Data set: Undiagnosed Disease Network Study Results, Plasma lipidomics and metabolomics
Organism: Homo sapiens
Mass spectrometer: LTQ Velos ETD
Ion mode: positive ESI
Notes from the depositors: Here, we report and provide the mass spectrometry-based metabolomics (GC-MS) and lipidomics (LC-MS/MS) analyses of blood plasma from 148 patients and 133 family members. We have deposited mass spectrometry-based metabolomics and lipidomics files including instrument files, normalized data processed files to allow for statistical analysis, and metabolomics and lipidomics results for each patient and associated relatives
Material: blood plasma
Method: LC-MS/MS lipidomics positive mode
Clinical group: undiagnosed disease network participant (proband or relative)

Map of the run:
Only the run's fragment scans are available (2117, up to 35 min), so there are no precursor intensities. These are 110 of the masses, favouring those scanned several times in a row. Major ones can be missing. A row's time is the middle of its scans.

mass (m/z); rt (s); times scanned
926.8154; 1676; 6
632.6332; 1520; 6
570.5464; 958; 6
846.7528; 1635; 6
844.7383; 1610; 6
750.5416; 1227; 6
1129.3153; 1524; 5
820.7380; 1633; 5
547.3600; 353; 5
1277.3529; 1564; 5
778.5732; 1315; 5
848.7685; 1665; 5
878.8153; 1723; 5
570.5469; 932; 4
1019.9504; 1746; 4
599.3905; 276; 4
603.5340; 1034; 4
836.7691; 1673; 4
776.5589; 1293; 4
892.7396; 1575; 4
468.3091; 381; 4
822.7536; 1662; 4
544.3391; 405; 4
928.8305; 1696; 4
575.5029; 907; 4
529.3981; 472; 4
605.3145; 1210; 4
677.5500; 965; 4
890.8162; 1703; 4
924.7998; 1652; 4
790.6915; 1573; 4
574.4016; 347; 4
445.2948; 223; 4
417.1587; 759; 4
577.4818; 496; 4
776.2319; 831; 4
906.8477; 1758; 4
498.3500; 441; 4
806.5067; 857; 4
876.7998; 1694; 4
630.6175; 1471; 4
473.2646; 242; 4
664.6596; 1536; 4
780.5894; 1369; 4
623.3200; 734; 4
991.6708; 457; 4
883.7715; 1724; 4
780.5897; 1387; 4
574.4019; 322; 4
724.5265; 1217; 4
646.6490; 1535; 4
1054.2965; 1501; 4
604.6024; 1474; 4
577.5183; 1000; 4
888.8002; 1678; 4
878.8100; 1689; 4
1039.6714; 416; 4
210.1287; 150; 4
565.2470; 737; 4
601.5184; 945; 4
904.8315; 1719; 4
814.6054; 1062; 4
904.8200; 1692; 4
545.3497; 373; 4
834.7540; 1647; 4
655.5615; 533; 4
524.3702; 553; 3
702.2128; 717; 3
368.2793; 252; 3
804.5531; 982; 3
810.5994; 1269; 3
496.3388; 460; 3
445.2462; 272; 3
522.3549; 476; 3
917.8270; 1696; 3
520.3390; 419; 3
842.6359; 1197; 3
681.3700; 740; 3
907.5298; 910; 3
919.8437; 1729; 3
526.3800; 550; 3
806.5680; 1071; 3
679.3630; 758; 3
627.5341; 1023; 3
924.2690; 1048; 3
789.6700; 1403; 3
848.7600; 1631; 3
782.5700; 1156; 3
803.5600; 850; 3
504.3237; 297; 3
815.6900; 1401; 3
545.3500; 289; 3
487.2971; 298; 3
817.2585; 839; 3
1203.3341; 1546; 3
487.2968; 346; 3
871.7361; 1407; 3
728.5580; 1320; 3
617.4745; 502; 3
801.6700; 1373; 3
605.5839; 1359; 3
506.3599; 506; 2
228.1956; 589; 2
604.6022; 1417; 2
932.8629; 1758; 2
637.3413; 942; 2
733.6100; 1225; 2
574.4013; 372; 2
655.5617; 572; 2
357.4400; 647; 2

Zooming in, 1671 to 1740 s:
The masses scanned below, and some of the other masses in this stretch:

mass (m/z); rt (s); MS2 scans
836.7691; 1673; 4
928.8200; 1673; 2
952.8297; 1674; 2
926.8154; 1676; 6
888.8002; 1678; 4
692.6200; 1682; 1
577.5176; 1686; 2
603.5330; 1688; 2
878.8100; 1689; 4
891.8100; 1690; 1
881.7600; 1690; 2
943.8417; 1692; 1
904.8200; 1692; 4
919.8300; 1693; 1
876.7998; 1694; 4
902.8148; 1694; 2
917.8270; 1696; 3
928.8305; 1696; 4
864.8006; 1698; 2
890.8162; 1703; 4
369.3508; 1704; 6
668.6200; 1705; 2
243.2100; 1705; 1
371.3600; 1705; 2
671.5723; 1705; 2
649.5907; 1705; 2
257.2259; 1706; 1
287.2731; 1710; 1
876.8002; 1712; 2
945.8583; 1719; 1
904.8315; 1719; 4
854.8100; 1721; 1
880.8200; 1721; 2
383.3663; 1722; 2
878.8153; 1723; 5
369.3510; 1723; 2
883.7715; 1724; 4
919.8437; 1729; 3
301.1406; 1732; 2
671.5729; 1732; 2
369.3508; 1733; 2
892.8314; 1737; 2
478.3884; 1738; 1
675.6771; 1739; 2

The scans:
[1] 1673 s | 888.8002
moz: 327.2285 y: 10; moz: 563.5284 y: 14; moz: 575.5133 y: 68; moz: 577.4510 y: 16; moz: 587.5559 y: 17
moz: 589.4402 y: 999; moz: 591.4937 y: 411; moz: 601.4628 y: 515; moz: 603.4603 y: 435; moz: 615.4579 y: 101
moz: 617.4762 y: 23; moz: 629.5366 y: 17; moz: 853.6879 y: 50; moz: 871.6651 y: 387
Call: Tentative composition C56H106NO6+. Some main peaks are unassigned, so the spectrum may be mixed.

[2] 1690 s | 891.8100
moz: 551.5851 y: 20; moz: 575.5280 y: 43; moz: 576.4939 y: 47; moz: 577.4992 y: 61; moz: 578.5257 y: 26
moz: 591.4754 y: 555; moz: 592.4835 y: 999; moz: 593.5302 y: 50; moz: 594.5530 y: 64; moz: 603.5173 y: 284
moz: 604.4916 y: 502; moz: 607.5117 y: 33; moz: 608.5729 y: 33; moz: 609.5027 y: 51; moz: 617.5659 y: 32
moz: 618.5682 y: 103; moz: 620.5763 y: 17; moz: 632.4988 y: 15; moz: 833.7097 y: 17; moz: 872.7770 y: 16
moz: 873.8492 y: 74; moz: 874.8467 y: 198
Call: Tentative composition C55H107N2O6+. This ion alone may not settle the call.

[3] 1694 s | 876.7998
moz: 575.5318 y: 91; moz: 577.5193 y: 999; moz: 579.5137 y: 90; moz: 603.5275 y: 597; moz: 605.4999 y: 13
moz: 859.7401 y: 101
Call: C55H106NO6+; most likely C55H102O6 as [M+NH4]+. No structure assigned. Confidence 1.00. Class: Glycerolipids.
Peak formulas, by exact mass: 577.5193: C37H69O4+

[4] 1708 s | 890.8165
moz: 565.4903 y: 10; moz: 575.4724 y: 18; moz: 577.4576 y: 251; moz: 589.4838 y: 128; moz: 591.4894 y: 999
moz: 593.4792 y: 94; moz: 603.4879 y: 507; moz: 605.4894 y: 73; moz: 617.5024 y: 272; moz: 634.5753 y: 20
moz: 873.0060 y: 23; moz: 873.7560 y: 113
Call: Ion formula C56H108NO6+; adduct and structure open. A better scan would help confirm this. Some main peaks are unassigned, so the spectrum may be mixed.

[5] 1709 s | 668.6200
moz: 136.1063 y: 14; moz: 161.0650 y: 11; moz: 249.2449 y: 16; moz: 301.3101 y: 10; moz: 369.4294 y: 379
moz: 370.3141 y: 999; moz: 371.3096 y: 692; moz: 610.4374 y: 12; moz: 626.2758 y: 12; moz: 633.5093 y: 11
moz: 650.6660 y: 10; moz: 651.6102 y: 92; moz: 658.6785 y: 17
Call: Tentative composition C41H82NO5+. A better scan would help confirm this. Some main peaks are unassigned, so the spectrum may be mixed.

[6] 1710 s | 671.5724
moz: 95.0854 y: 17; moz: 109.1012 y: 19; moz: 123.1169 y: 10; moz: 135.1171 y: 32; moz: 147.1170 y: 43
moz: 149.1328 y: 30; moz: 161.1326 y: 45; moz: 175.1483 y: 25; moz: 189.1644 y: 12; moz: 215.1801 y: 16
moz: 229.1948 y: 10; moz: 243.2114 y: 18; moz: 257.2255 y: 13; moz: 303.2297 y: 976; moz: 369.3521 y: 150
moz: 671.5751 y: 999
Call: A weak lead: CE 18:2, C45H76O2, [M+Na]+. Confidence 0.58.
Peak formulas, by exact mass: 147.1170: C11H15+; 161.1326: C12H17+; 303.2297: C18H32NaO2+; 369.3521: C27H45+; 671.5751: C45H76NaO2+ (precursor)

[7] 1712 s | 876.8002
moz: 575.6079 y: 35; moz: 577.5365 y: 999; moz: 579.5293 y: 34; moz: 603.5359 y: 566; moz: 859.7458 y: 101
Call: Ion formula C55H106NO6+; adduct and structure open.

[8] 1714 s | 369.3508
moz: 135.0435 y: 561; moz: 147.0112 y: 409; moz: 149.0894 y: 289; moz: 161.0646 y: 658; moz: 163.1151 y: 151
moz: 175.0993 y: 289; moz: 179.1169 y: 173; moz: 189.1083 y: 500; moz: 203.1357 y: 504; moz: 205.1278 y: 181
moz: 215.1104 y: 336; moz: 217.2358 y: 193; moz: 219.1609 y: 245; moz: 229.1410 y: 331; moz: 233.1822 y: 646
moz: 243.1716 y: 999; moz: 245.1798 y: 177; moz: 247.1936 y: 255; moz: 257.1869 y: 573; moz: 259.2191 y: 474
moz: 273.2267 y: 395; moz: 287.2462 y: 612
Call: Ion formula C27H45+; adduct and structure open. A better scan would help confirm this. Some main peaks are unassigned, so the spectrum may be mixed.

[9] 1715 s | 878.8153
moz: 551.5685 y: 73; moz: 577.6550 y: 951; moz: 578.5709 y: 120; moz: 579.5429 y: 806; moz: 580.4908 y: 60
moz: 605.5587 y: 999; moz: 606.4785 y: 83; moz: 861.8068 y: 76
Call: Ion formula C55H108NO6+; adduct and structure open. A better scan would help confirm this.

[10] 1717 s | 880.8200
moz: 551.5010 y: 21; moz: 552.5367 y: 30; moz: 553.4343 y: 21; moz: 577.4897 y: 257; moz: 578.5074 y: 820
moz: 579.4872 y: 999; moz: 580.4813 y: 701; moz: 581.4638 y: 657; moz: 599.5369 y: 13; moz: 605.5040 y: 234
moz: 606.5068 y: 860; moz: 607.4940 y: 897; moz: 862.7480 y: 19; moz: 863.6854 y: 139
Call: Tentative composition C55H108NO6+. The selected precursor is its M+2 isotope peak.

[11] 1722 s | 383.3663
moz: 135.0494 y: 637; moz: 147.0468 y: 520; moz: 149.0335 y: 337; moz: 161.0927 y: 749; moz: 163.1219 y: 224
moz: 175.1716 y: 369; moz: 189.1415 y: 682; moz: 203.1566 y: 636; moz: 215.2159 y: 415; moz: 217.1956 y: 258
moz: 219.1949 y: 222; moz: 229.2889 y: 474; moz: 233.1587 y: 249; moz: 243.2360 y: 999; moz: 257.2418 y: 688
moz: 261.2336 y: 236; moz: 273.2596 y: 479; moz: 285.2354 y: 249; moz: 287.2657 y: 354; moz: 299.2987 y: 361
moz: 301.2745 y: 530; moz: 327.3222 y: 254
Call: Ion formula C28H47+; adduct and structure open. A better scan would help confirm this. Some main peaks are unassigned, so the spectrum may be mixed.

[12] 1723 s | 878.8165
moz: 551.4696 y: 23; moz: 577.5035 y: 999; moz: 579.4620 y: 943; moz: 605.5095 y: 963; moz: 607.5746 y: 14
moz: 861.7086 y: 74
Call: Tentative composition C55H108NO6+. Some main peaks are unassigned, so the spectrum may be mixed.

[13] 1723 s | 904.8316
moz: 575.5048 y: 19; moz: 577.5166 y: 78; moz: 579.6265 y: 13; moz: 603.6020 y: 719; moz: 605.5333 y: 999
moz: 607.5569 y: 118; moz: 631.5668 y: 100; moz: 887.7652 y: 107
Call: Tentative composition C57H110NO6+. A better scan would help confirm this.

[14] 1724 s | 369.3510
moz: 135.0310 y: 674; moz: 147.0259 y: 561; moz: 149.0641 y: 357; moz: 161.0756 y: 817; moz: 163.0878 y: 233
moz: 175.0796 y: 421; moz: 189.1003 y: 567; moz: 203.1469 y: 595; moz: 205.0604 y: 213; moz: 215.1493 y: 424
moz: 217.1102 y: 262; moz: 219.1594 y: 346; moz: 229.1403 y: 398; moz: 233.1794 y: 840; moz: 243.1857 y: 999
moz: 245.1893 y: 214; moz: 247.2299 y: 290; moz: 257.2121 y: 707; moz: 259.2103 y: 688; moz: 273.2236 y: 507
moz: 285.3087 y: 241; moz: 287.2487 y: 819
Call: Tentative composition C27H45+. A better scan would help confirm this. Some main peaks are unassigned, so the spectrum may be mixed.

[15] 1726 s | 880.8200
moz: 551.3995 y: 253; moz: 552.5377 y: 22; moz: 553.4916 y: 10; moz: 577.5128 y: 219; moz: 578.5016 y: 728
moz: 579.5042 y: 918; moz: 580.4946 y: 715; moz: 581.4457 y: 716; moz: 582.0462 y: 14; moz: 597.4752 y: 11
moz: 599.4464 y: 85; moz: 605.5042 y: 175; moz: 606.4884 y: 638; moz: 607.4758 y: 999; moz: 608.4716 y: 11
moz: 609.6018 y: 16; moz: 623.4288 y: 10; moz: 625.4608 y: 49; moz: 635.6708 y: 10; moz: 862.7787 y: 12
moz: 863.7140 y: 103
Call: Tentative composition C55H108NO6+. The selected precursor is its M+2 isotope peak.

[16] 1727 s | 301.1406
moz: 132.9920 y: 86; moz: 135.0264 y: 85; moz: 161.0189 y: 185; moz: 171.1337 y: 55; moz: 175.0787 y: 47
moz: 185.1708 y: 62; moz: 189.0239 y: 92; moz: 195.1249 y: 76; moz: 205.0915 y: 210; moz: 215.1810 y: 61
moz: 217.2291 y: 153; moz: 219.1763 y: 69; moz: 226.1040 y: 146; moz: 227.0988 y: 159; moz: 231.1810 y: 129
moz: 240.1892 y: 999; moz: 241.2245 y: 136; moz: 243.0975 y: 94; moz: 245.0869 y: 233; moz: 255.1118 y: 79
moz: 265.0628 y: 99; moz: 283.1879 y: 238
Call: Tentative composition C16H22NaO4+. A better scan would help confirm this. Some main peaks are unassigned, so the spectrum may be mixed.

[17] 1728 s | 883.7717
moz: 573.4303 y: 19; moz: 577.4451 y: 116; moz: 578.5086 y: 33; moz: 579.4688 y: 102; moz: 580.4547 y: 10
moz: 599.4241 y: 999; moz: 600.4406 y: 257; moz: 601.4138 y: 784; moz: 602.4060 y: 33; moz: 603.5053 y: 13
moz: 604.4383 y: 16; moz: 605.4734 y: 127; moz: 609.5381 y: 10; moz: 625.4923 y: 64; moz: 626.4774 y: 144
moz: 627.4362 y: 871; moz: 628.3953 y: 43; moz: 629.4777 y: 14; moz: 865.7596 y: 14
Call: Ion formula C55H104NaO6+; adduct and structure open. A better scan would help confirm this. Some main peaks are unassigned, so the spectrum may be mixed.

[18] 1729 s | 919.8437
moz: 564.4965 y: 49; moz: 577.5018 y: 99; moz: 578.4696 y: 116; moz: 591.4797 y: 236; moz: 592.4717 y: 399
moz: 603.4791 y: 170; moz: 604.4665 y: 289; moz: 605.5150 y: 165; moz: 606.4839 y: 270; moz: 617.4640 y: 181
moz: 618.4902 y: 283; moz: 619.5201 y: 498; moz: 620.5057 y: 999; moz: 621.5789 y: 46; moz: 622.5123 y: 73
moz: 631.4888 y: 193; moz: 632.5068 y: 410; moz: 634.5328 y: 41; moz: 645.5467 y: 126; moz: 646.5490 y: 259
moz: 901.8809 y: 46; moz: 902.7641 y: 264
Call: Tentative composition C57H111N2O6+. This ion alone may not settle the call.

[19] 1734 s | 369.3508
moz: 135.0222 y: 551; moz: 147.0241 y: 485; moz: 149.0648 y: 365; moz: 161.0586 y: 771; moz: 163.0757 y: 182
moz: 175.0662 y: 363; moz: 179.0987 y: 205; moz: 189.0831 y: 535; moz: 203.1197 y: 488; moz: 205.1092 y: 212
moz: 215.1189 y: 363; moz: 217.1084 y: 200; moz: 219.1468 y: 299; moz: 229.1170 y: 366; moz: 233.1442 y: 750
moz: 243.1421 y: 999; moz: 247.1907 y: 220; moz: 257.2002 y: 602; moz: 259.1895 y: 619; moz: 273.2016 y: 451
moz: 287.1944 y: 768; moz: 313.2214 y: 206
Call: Ion formula C27H45+; adduct and structure open. A better scan would help confirm this. Some main peaks are unassigned, so the spectrum may be mixed.

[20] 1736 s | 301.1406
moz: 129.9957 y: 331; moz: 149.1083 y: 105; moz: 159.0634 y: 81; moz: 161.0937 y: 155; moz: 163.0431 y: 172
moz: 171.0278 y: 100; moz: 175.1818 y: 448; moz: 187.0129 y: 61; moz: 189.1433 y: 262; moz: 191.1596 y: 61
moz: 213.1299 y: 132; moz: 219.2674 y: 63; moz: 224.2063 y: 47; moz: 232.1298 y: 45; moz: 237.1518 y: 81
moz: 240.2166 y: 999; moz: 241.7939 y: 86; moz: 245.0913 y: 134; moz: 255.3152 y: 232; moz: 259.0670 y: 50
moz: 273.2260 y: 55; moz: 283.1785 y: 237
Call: Tentative composition C16H22NaO4+. A better scan would help confirm this. Some main peaks are unassigned, so the spectrum may be mixed.

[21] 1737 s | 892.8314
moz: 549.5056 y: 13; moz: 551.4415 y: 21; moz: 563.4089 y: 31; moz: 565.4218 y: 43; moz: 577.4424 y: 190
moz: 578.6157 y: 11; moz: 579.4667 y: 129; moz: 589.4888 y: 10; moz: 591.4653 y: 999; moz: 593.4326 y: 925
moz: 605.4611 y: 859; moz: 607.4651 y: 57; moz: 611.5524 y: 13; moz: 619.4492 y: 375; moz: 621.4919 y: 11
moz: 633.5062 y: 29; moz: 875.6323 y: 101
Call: Tentative composition C56H110NO6+. Some main peaks are unassigned, so the spectrum may be mixed.

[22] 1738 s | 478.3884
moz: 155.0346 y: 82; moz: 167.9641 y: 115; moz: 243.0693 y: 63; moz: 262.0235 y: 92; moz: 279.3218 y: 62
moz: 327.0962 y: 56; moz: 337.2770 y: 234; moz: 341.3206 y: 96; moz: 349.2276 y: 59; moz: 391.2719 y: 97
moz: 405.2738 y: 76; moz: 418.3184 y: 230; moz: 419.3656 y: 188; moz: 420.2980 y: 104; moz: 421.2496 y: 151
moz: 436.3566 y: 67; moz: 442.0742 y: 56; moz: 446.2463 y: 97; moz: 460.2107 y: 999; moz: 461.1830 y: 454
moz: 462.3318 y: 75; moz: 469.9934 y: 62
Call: Tentative composition C29H52NO4+. Some main peaks are unassigned, so the spectrum may be mixed.

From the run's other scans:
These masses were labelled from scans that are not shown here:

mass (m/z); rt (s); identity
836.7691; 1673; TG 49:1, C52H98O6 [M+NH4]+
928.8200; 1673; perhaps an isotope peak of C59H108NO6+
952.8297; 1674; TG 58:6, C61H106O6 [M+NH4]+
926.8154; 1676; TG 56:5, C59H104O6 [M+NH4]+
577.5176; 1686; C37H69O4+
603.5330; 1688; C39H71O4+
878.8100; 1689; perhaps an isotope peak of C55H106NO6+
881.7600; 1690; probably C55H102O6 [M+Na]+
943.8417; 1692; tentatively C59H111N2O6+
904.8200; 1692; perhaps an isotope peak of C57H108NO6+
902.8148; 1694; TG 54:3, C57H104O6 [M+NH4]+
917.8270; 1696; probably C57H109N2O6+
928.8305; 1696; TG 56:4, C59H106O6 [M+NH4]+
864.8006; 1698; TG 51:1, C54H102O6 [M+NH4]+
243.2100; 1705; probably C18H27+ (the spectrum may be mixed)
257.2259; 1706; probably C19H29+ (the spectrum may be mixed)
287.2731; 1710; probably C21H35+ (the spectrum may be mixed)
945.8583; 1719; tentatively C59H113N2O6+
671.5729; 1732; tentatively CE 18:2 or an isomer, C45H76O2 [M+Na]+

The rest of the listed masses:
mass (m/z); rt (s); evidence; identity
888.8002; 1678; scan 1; tentatively C56H106NO6+ (the spectrum may be mixed)
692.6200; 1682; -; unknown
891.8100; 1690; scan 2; tentatively C55H107N2O6+
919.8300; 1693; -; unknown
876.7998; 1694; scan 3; probably C55H102O6 [M+NH4]+
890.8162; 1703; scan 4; probably C56H108NO6+ (the spectrum may be mixed)
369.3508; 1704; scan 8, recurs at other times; probably C27H45+ (the spectrum may be mixed) (perhaps background, or a peak's tail)
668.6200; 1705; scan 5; tentatively C41H82NO5+ (the spectrum may be mixed)
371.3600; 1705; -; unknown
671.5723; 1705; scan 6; tentatively CE 18:2, C45H76O2 [M+Na]+
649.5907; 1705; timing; probably [M+H]+ of the molecule that gives 671.5723 (tentatively CE 18:2)
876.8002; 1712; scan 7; probably C55H106NO6+
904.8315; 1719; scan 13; tentatively C57H110NO6+
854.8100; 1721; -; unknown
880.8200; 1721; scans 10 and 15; perhaps an isotope peak of C55H108NO6+
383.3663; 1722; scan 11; probably C28H47+ (the spectrum may be mixed)
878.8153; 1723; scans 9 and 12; probably C55H108NO6+
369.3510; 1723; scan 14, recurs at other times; tentatively C27H45+ (the spectrum may be mixed) (perhaps background, or a peak's tail)
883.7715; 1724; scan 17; probably C55H104NaO6+ (the spectrum may be mixed)
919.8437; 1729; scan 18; tentatively C57H111N2O6+
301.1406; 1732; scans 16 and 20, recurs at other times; tentatively C16H22NaO4+ (the spectrum may be mixed) (perhaps background, or a peak's tail)
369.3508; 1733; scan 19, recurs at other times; probably C27H45+ (the spectrum may be mixed) (perhaps background, or a peak's tail)
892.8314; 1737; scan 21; tentatively C56H110NO6+ (the spectrum may be mixed)
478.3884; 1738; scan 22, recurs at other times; tentatively C29H52NO4+ (the spectrum may be mixed) (perhaps background, or a peak's tail)
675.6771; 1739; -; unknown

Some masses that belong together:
- At 1705 s, 2 masses probably come from one molecule, tentatively CE 18:2 (C45H76O2): 671.5723 [M+Na]+ and 649.5907 [M+H]+.